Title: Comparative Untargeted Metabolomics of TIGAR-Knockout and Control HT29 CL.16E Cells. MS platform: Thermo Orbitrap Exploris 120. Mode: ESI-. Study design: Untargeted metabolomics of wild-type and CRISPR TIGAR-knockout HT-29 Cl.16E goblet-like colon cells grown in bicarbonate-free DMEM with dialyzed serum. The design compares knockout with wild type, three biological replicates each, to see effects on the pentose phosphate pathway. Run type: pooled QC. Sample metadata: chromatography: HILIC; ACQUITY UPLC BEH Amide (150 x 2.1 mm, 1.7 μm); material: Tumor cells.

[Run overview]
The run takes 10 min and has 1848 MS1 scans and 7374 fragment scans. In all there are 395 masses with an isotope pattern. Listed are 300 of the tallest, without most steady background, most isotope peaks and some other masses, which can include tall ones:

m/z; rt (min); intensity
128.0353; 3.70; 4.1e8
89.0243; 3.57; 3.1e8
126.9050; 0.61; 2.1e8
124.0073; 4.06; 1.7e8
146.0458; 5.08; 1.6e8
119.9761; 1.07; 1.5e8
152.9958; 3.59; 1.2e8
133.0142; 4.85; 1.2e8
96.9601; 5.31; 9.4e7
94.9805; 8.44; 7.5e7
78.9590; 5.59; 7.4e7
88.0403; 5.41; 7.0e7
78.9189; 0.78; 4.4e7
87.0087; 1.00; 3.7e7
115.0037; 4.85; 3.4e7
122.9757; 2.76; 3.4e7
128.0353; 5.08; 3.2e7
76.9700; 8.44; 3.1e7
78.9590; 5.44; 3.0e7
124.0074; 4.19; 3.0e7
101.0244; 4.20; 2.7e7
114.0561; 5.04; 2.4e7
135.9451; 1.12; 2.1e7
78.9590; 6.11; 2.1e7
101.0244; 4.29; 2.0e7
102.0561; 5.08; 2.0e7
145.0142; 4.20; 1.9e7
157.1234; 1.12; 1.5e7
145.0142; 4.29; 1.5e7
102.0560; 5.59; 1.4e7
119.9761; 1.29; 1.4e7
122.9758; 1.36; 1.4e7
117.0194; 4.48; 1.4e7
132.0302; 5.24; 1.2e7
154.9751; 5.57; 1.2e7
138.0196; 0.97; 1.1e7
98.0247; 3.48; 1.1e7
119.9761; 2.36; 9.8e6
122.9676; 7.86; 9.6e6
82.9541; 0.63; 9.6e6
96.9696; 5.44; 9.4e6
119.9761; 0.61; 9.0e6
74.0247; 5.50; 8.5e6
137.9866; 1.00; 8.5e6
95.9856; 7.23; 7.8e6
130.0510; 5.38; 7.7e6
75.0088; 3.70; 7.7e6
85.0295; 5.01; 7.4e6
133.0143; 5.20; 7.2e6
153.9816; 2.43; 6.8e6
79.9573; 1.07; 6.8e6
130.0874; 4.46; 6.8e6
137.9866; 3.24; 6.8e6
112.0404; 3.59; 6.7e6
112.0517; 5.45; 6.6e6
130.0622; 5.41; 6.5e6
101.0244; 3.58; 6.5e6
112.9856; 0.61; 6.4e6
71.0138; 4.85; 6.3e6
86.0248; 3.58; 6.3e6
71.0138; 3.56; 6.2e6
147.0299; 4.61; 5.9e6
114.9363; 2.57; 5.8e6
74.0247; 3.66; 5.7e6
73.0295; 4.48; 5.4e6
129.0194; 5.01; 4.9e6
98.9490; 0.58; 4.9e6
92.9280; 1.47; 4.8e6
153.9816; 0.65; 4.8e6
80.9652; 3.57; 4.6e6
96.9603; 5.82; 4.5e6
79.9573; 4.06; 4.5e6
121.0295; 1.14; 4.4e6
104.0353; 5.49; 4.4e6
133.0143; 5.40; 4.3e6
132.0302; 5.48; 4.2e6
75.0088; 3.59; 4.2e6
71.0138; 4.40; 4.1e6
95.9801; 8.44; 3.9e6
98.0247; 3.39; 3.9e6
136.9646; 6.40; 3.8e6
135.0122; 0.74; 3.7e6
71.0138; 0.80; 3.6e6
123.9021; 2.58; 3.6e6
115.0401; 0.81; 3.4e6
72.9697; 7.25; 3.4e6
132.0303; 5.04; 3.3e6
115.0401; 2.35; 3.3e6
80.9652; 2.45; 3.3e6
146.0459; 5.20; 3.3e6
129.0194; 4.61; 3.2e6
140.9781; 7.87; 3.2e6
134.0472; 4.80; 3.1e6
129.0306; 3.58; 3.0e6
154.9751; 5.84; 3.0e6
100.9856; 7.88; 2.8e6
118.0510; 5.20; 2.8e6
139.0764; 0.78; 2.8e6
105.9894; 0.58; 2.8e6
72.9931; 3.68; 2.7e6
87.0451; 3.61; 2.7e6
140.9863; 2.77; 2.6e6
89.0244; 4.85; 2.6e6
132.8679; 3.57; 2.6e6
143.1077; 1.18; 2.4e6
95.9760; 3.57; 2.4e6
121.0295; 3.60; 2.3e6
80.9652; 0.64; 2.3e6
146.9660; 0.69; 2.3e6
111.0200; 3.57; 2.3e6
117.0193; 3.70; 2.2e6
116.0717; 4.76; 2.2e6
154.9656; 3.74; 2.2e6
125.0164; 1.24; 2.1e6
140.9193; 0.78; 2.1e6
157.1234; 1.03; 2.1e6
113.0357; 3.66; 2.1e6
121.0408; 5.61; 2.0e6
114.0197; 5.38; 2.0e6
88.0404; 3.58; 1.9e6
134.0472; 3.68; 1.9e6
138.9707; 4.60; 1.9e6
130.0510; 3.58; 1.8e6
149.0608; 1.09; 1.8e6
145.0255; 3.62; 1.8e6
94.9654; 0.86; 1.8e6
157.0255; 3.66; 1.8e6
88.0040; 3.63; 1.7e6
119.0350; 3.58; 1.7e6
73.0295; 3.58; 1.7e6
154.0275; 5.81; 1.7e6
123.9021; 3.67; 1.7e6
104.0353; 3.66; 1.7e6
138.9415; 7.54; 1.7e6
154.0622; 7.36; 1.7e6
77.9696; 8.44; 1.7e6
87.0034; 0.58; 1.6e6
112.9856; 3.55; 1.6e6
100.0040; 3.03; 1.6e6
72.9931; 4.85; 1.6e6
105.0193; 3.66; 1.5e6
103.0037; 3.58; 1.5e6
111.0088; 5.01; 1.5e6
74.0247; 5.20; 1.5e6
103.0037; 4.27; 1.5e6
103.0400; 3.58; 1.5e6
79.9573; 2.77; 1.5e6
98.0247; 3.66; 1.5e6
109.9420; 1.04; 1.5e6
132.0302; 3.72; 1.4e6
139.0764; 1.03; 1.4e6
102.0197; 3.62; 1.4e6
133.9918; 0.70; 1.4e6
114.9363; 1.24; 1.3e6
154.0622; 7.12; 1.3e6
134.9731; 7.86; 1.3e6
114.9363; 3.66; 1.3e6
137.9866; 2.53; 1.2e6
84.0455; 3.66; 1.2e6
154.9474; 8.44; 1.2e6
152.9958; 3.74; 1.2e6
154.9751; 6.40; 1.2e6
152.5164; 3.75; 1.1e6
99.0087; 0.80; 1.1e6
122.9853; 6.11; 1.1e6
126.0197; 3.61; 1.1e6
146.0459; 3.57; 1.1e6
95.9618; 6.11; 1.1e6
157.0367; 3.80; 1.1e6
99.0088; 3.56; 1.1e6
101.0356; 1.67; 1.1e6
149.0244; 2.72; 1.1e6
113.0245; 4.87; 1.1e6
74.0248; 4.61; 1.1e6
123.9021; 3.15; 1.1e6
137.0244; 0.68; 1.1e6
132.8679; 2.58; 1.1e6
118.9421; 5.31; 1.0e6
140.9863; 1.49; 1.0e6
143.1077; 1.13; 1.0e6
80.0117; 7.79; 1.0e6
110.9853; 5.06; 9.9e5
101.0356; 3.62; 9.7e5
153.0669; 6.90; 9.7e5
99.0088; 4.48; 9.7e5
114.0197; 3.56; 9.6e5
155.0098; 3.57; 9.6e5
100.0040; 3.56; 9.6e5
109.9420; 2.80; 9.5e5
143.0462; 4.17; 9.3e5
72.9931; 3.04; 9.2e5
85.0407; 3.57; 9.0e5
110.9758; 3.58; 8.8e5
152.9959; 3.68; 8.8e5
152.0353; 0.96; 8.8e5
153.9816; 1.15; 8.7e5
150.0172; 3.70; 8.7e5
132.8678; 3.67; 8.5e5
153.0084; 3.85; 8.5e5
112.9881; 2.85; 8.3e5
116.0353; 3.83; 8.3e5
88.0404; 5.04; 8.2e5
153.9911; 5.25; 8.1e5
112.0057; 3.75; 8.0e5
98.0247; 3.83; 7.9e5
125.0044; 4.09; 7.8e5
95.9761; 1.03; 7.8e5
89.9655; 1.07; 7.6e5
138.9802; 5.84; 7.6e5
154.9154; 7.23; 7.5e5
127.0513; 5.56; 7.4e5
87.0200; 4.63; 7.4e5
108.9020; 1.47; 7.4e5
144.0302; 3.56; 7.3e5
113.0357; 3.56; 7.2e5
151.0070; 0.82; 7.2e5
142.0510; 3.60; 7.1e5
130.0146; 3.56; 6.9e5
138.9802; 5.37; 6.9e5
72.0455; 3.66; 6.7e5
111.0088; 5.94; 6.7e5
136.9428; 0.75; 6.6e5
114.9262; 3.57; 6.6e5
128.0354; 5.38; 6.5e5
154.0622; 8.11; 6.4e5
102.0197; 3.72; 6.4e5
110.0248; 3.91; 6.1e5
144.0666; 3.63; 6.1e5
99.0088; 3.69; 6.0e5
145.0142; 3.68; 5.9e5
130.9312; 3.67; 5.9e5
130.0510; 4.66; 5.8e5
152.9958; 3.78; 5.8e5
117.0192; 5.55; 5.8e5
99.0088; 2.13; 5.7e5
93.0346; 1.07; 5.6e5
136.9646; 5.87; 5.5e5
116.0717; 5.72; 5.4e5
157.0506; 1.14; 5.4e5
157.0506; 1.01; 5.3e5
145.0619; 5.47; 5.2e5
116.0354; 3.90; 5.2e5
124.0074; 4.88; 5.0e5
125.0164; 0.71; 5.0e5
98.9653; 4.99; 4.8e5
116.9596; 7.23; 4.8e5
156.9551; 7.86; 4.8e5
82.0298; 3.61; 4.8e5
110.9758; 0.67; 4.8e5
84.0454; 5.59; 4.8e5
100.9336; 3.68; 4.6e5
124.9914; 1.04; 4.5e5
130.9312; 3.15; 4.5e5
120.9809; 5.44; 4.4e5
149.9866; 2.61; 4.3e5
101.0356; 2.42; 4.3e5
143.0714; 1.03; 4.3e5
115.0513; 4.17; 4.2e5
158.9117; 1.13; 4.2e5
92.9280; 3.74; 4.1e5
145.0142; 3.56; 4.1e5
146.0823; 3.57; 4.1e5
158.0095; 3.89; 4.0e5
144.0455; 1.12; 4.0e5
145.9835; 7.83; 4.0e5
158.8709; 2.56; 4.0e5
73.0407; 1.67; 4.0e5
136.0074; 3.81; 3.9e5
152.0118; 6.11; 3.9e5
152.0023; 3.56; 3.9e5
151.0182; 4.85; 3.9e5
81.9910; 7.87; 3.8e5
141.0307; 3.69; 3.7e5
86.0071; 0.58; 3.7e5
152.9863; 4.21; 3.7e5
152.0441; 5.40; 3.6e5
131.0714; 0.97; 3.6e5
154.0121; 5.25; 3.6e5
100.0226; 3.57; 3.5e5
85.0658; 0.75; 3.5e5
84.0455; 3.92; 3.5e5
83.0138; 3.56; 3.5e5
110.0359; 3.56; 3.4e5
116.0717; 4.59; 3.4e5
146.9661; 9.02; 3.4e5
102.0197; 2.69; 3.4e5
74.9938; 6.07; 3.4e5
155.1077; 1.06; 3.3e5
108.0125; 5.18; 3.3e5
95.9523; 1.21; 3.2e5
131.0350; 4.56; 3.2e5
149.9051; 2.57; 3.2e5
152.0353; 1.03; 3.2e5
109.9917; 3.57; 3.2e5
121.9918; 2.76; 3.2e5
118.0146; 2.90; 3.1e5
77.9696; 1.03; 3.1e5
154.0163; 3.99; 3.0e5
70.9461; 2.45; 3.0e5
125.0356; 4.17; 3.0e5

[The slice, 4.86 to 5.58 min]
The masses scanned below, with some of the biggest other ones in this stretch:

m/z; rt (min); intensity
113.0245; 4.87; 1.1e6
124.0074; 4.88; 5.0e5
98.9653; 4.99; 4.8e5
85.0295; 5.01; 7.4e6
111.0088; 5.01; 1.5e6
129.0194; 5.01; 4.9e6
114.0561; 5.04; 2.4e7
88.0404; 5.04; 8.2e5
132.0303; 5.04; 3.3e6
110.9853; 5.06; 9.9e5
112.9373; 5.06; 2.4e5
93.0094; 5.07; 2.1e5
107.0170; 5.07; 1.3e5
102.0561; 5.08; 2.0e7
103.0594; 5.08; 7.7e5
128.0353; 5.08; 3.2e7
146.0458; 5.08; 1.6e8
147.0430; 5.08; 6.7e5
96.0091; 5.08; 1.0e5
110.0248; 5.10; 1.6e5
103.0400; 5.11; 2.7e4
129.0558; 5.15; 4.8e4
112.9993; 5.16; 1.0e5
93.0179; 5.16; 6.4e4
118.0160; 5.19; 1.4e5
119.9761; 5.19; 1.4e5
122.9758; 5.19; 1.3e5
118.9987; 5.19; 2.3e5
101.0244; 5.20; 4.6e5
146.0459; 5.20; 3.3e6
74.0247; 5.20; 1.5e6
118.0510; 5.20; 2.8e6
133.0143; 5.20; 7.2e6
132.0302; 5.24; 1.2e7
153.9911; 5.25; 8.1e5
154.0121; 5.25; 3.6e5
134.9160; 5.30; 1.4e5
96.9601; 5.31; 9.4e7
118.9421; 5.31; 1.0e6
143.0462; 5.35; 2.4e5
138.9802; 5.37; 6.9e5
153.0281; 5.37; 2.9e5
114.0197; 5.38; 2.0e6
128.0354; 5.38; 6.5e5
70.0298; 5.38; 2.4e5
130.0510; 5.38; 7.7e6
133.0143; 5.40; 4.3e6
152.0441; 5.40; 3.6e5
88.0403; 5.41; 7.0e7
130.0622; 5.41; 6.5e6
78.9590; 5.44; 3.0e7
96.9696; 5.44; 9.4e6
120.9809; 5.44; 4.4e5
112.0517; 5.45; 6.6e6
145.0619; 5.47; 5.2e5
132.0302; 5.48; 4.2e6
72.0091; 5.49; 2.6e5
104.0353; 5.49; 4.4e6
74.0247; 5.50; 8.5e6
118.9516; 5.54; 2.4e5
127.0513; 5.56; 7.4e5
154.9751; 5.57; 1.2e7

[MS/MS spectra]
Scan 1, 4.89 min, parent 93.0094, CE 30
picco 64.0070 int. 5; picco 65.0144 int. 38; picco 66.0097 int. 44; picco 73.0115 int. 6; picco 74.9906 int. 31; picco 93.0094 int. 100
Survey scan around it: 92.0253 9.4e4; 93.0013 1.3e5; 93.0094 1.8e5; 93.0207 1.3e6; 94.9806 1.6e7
Likely formula C4H2N2O ([M-H]-, ion C4HN2O-). The spectrum may be mixed.

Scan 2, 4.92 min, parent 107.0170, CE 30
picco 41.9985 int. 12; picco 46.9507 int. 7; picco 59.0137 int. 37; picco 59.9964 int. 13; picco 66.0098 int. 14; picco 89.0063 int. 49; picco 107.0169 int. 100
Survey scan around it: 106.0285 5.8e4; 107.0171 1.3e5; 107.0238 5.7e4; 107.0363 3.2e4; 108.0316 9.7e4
Mass differences fit H2O to 89.0063, CH4S to 59.0137. Small ions: 59.0137 C2H3O2-. The spectrum may be mixed.

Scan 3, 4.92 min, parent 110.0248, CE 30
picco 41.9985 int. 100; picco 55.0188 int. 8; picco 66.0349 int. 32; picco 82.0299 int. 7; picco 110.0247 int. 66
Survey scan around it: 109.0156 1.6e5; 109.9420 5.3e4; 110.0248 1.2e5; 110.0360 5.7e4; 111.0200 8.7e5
Likely formula C5H5NO2 ([M-H]-, ion C5H4NO2-).
Candidates for C5H5NO2 [M-H]-, with the chance of each: 2,3-Dihydroxypyridine, Oc1cccnc1O, p=0.13; 2,5-Dihydroxypyridine, Oc1ccc(O)nc1, p=0.09; Pyrrole-2-carboxylic acid, O=C(O)c1ccc[nH]1, p=0.09; Pyrrole-3-carboxylic acid, O=C(O)c1cc[nH]c1, p=0.03; none of these, p=0.66
Fragment ions: 41.9985 CNO- (loss of C4H4O); 55.0188 C3H3O- (loss of C2HNO); 66.0349 C4H4N- (loss of CO2); 82.0299 C4H4NO- (loss of CO); 110.0247 C5H4NO2- precursor

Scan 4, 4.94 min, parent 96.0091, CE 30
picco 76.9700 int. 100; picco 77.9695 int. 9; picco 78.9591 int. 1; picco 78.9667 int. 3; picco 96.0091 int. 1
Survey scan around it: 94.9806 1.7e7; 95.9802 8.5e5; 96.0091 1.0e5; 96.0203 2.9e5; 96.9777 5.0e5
Best ion formula, uncertain: C4H2NO2-. The spectrum may be mixed.

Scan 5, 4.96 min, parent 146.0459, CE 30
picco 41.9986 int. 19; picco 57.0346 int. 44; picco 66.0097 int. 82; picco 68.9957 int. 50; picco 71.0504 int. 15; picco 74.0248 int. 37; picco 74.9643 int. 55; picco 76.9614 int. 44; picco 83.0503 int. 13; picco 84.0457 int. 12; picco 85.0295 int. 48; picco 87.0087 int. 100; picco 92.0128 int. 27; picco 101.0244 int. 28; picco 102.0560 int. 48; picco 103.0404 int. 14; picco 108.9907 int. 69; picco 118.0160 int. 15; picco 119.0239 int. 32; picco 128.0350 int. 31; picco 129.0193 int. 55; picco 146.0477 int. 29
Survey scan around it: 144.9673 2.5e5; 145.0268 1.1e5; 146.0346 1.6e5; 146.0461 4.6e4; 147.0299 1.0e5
Composition C5H8NO4-; not identified further.
Fragment ions: 41.9986 CNO-; 57.0346 C3H5O- (loss of C2H3NO3); 71.0504 C4H7O- (loss of CHNO3); 74.0248 C2H4NO2- (loss of C3H4O2); 84.0457 C4H6NO- (loss of CH2O3); 85.0295 C4H5O2- (loss of CH3NO2); 87.0087 C3H3O3- (loss of C2H5NO); 101.0244 C4H5O3- (loss of CH3NO); 102.0560 C4H8NO2- (loss of CO2); 103.0404 C4H7O3- (loss of HNCO); 128.0350 C5H6NO3- (loss of H2O); 129.0193 C5H5O4- (loss of NH3)

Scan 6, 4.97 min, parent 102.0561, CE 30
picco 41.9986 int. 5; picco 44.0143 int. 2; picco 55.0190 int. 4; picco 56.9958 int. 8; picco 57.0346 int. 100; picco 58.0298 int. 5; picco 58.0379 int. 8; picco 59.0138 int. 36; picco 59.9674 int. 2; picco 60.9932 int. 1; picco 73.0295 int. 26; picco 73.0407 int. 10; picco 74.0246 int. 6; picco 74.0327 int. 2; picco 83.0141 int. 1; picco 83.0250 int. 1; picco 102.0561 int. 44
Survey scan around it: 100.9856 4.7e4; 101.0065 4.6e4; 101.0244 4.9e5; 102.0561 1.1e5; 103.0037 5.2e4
Composition C4H8NO2-; not identified further. May be an in-source fragment.
Fragment ions: 41.9986 CNO- (loss of C3H8O); 57.0346 C3H5O- (loss of CH3NO); 58.0298 C2H4NO- (loss of C2H4O); 59.0138 C2H3O2- (loss of C2H5N); 73.0295 C3H5O2- (loss of CH3N); 74.0246 C2H4NO2- (loss of C2H4); 102.0561 C4H8NO2- precursor

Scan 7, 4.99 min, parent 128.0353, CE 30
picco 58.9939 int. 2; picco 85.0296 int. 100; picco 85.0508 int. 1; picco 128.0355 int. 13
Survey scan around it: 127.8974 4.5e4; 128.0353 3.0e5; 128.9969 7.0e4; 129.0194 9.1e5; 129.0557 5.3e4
Composition C5H6NO3-; not identified further.
Fragment ions: 85.0296 C4H5O2- (loss of HNCO); 128.0355 C5H6NO3- precursor

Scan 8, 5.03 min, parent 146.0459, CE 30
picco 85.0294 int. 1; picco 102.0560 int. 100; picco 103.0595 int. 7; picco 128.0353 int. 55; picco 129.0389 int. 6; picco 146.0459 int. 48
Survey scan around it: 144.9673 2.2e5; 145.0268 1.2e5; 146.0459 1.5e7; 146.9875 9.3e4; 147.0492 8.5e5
C5H9NO4, seen as [M-H]-; assigned to glutamic acid, NC(CCC(=O)O)C(=O)O. Likely class: Carboxylic acids and derivatives.
Candidates for C5H9NO4 [M-H]-, with the chance of each: glutamic acid, NC(CCC(=O)O)C(=O)O, p=0.96; none of these, p=0.04
Fragment ions: 102.0560 C4H8NO2- (loss of CO2); 128.0353 C5H6NO3- (loss of H2O); 146.0459 C5H8NO4- precursor

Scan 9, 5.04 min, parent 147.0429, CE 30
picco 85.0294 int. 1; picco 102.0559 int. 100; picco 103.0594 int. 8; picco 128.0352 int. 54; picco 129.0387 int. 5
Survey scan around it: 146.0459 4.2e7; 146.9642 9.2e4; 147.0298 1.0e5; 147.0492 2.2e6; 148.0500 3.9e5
Not annotated. The spectrum may be mixed.

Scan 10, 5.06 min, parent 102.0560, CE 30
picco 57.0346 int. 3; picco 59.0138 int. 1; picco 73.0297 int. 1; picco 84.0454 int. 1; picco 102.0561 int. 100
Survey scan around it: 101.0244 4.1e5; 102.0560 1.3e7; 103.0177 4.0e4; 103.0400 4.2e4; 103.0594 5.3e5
Elutes with scan 8, whose fragments include this mass, so it may be a piece formed before the scan. Without that clue: Composition C4H8NO2-; not identified further. May be an in-source fragment.
Fragment ions: 57.0346 C3H5O- (loss of CH3NO); 59.0138 C2H3O2- (loss of C2H5N); 73.0297 C3H5O2- (loss of CH3N); 84.0454 C4H6NO- (loss of H2O); 102.0561 C4H8NO2- precursor

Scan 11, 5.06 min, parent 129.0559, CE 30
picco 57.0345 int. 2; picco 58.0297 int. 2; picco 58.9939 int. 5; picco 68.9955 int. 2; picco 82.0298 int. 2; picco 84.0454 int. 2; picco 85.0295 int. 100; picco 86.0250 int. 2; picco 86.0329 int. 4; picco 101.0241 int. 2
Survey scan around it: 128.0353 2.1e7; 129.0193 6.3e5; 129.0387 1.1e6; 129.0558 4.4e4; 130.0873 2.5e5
Composition C6H9O3-; not identified further.
Fragment ions: 85.0295 C4H5O2- (loss of C2H4O)

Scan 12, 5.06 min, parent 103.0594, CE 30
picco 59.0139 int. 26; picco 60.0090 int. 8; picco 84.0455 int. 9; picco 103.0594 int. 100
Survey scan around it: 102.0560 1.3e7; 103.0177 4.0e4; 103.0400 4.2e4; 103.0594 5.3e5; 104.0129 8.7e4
Likely formula C4H9NO2 ([M-H]-, ion C4H8NO2-). The selected precursor is its M+1 isotope peak.

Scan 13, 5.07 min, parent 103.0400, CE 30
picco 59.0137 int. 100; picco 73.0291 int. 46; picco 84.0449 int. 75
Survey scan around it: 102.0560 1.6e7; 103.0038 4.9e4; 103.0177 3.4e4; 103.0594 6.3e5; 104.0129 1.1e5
Composition C4H7O3-; not identified further.
Fragment ions: 59.0137 C2H3O2- (loss of C2H4O); 73.0291 C3H5O2- (loss of CH2O)

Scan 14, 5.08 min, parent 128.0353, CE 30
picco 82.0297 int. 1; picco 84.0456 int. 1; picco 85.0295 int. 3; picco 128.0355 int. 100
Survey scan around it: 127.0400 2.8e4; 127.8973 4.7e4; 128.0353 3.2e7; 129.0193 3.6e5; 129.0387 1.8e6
Comes out with scan 8, whose fragments include this mass, so it may be a piece formed before the scan. Going by this scan only: Composition C5H6NO3-; not identified further.
Fragment ions: 82.0297 C4H4NO- (loss of CH2O2); 84.0456 C4H6NO- (loss of CO2); 85.0295 C4H5O2- (loss of HNCO); 128.0355 C5H6NO3- precursor

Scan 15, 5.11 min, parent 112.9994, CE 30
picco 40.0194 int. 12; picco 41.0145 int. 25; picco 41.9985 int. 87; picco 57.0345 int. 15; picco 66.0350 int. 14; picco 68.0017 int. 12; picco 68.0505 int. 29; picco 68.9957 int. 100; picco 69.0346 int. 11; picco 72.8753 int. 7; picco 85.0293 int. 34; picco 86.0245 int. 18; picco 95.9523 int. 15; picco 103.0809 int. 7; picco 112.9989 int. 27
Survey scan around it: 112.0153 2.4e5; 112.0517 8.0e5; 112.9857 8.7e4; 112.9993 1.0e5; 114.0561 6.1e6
Likely formula C3H2N2O3 ([M-H]-, ion C3HN2O3-). The spectrum may be mixed.

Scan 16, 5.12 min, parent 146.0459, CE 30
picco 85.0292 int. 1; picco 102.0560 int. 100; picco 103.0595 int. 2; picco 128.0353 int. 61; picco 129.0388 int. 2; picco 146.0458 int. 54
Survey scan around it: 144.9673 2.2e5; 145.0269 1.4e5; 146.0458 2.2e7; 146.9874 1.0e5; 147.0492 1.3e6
C5H9NO4, seen as [M-H]-; assigned to glutamic acid, NC(CCC(=O)O)C(=O)O. Likely class: Carboxylic acids and derivatives.
Candidates for C5H9NO4 [M-H]-, with the chance of each: glutamic acid, NC(CCC(=O)O)C(=O)O, p=0.96; none of these, p=0.04
Fragment ions: 102.0560 C4H8NO2- (loss of CO2); 128.0353 C5H6NO3- (loss of H2O); 146.0458 C5H8NO4- precursor

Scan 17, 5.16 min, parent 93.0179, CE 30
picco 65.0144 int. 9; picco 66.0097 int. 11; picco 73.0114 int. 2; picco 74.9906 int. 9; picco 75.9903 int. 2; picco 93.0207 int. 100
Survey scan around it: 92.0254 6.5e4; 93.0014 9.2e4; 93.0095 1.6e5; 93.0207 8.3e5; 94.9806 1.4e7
Mass differences fit NH3 to 75.9903, HF to 73.0114.

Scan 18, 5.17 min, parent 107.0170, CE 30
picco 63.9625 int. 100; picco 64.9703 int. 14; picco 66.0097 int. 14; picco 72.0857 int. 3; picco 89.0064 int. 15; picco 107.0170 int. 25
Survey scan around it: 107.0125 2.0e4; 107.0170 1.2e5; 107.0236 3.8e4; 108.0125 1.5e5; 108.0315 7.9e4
Mass differences fit H2O to 89.0064, C3H6 to 64.9703.

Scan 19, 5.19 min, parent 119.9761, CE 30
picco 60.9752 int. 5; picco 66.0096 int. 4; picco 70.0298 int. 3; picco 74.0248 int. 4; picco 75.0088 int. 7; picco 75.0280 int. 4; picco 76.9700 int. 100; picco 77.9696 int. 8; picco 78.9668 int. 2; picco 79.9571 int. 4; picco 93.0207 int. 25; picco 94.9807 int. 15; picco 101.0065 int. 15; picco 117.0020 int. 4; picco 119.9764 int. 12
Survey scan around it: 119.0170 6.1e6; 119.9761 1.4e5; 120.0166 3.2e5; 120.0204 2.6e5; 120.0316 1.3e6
Likely formula C2H3NO3S ([M-H]-, ion C2H2NO3S-). The spectrum may be mixed.
Candidates for C2H3NO3S [M-H]-, with the chance of each: 1,1-dioxothiazetidin-3-one, O=C1CS(=O)(=O)N1, p=0.18; N-(oxomethylidene)methanesulfonamide, CS(=O)(=O)N=C=O, p=0.18; none of these, p=0.64
Fragment ions: 60.9752 CHOS- (loss of CHNO2); 76.9700 CHO2S- (loss of HNCO); 119.9764 C2H2NO3S- precursor

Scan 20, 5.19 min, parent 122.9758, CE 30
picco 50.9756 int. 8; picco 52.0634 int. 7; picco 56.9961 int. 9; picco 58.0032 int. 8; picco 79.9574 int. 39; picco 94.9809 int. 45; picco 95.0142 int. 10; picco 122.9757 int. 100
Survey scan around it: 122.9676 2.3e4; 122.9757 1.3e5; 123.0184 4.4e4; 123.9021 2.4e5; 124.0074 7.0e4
Mass differences fit CO to 94.9809. The spectrum may be mixed.

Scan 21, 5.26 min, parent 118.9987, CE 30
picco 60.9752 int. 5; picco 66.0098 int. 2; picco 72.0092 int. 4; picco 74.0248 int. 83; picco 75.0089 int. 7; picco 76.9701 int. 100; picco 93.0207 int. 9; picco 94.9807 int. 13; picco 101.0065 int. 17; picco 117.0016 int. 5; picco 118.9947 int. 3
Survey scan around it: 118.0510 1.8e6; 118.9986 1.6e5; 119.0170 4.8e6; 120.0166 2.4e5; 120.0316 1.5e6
Best ion formula, uncertain: C3H3O5-. The spectrum may be mixed.

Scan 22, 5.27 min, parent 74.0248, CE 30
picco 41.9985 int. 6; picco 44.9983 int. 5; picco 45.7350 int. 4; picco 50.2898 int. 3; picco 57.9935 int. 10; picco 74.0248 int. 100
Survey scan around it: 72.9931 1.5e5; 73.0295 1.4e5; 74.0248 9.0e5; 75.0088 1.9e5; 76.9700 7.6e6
Likely formula C2H5NO2 ([M-H]-, ion C2H4NO2-). Likely class: Carboxylic acids and derivatives.
Candidates for C2H5NO2 [M-H]-, with the chance of each: Acetohydroxamic acid, CC(=O)NO, p=0.42; Glycine, NCC(=O)O, p=0.05; none of these, p=0.53
Fragment ions: 41.9985 CNO- (loss of CH4O); 44.9983 CHO2- (loss of CH3N); 57.9935 CNO2- (loss of CH4); 74.0248 C2H4NO2- precursor

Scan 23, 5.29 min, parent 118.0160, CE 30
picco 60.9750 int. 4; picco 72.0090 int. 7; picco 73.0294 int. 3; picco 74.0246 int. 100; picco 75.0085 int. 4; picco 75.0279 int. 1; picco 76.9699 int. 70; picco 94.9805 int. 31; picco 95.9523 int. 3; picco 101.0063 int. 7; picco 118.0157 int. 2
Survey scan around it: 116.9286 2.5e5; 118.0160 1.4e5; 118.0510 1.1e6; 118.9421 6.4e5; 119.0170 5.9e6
Small ions: 74.0246 C2H4NO2-, 72.0090 C2H2NO2-. The spectrum may be mixed.

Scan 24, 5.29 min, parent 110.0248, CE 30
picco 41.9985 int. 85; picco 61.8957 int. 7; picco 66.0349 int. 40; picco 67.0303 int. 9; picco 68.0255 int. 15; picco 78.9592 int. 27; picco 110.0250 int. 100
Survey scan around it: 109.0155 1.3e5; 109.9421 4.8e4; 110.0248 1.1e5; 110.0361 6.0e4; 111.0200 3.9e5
Mass differences fit CO2 to 66.0349. Small ions: 68.0255 C2H2N3-, 66.0349 C4H4N-.

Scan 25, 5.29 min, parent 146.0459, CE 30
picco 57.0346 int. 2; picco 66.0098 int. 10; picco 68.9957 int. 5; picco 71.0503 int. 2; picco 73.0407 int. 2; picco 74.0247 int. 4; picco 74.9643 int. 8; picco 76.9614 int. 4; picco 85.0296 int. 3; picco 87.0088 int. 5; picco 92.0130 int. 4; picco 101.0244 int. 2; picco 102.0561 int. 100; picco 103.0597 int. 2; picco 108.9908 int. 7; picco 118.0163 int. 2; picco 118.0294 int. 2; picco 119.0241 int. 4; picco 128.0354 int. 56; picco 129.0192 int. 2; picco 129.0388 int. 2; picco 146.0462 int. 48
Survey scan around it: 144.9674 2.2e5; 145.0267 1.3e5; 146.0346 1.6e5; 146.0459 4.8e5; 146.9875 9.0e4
Tentatively glutamic acid, NC(CCC(=O)O)C(=O)O (C5H9NO4, [M-H]-).
Candidates for C5H9NO4 [M-H]-, with the chance of each: glutamic acid, NC(CCC(=O)O)C(=O)O, p=0.58; threo-beta-Methylaspartic acid, CC(C(=O)O)C(N)C(=O)O, p=0.06; 2-hydroxyglutaramic acid, NC(=O)CCC(O)C(=O)O, p=0.04; none of these, p=0.32
Fragment ions: 87.0088 C3H3O3- (loss of C2H5NO); 102.0561 C4H8NO2- (loss of CO2); 128.0354 C5H6NO3- (loss of H2O); 146.0462 C5H8NO4- precursor

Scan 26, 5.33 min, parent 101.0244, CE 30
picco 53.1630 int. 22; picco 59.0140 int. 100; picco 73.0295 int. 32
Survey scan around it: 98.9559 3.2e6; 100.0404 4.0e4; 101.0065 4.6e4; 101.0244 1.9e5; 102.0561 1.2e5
Composition C4H5O3-; not identified further.
Fragment ions: 59.0140 C2H3O2- (loss of C2H2O); 73.0295 C3H5O2- (loss of CO)

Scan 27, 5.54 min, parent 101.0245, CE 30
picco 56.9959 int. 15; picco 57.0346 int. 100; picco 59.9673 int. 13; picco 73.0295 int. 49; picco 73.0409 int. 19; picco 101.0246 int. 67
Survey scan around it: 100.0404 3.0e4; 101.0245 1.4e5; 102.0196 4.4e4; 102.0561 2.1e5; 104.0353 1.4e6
Composition C4H5O3-; not identified further.
Fragment ions: 57.0346 C3H5O- (loss of CO2); 73.0295 C3H5O2- (loss of CO); 101.0246 C4H5O3- precursor

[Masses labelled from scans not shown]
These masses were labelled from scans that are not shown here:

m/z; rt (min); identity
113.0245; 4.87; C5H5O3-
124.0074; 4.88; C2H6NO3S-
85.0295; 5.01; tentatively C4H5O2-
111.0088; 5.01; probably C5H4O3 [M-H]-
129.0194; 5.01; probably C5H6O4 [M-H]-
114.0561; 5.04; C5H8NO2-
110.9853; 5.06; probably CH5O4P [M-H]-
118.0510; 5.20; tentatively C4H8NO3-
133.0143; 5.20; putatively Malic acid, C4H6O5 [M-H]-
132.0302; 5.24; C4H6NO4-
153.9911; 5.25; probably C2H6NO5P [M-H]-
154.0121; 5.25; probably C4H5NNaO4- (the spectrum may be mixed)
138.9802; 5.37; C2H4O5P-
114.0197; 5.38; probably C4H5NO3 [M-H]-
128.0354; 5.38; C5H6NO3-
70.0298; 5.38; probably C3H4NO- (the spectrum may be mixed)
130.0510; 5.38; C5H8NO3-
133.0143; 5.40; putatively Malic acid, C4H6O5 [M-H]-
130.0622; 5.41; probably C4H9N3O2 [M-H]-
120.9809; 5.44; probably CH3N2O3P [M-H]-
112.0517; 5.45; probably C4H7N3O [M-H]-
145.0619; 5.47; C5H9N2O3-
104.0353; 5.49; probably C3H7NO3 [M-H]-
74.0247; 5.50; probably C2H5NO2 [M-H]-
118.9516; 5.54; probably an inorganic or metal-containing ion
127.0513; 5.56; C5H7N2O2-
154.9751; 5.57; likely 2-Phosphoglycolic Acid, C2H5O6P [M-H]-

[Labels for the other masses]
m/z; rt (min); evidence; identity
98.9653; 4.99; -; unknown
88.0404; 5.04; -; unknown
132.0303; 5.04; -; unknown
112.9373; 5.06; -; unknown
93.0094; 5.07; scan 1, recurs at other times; probably C4H2N2O [M-H]- (the spectrum may be mixed) (perhaps background, or a peak's tail)
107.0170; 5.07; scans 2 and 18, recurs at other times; unknown (perhaps background, or a peak's tail)
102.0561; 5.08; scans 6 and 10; C4H8NO2-
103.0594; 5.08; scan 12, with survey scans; probably an isotope peak of 102.0561
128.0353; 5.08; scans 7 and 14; C5H6NO3-
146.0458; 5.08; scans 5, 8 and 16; glutamic acid, C5H9NO4 [M-H]-
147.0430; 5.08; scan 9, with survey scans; probably an isotope peak of 146.0458
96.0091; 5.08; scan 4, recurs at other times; tentatively C4H2NO2- (the spectrum may be mixed) (perhaps background, or a peak's tail)
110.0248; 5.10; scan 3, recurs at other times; probably C5H5NO2 [M-H]- (perhaps background, or a peak's tail)
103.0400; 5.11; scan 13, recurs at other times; C4H7O3- (perhaps background, or a peak's tail)
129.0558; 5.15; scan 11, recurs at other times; C6H9O3- (perhaps background, or a peak's tail)
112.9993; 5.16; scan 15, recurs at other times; probably C3H2N2O3 [M-H]- (the spectrum may be mixed) (perhaps background, or a peak's tail)
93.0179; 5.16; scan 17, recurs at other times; unknown (perhaps background, or a peak's tail)
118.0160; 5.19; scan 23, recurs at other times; unknown (perhaps background, or a peak's tail)
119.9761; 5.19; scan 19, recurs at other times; probably C2H3NO3S [M-H]- (the spectrum may be mixed) (perhaps background, or a peak's tail)
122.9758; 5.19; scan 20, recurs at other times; unknown (perhaps background, or a peak's tail)
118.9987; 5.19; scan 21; tentatively C3H3O5- (the spectrum may be mixed)
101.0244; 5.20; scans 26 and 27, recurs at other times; C4H5O3- (perhaps background, or a peak's tail)
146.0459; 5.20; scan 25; tentatively glutamic acid, C5H9NO4 [M-H]-
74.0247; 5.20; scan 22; probably C2H5NO2 [M-H]-
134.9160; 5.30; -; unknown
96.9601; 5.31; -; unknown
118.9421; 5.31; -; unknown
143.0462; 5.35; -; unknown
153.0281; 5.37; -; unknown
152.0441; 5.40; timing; probably [M+Na-2H]- of the molecule that gives 130.0622 (C4H9N3O2)
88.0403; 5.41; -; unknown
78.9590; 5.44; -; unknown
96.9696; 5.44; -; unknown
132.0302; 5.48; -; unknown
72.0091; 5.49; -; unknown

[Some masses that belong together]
- At 5.41 min, 2 masses probably come from one molecule, C4H9N3O2: 130.0622 [M-H]- and 152.0441 [M+Na-2H]-.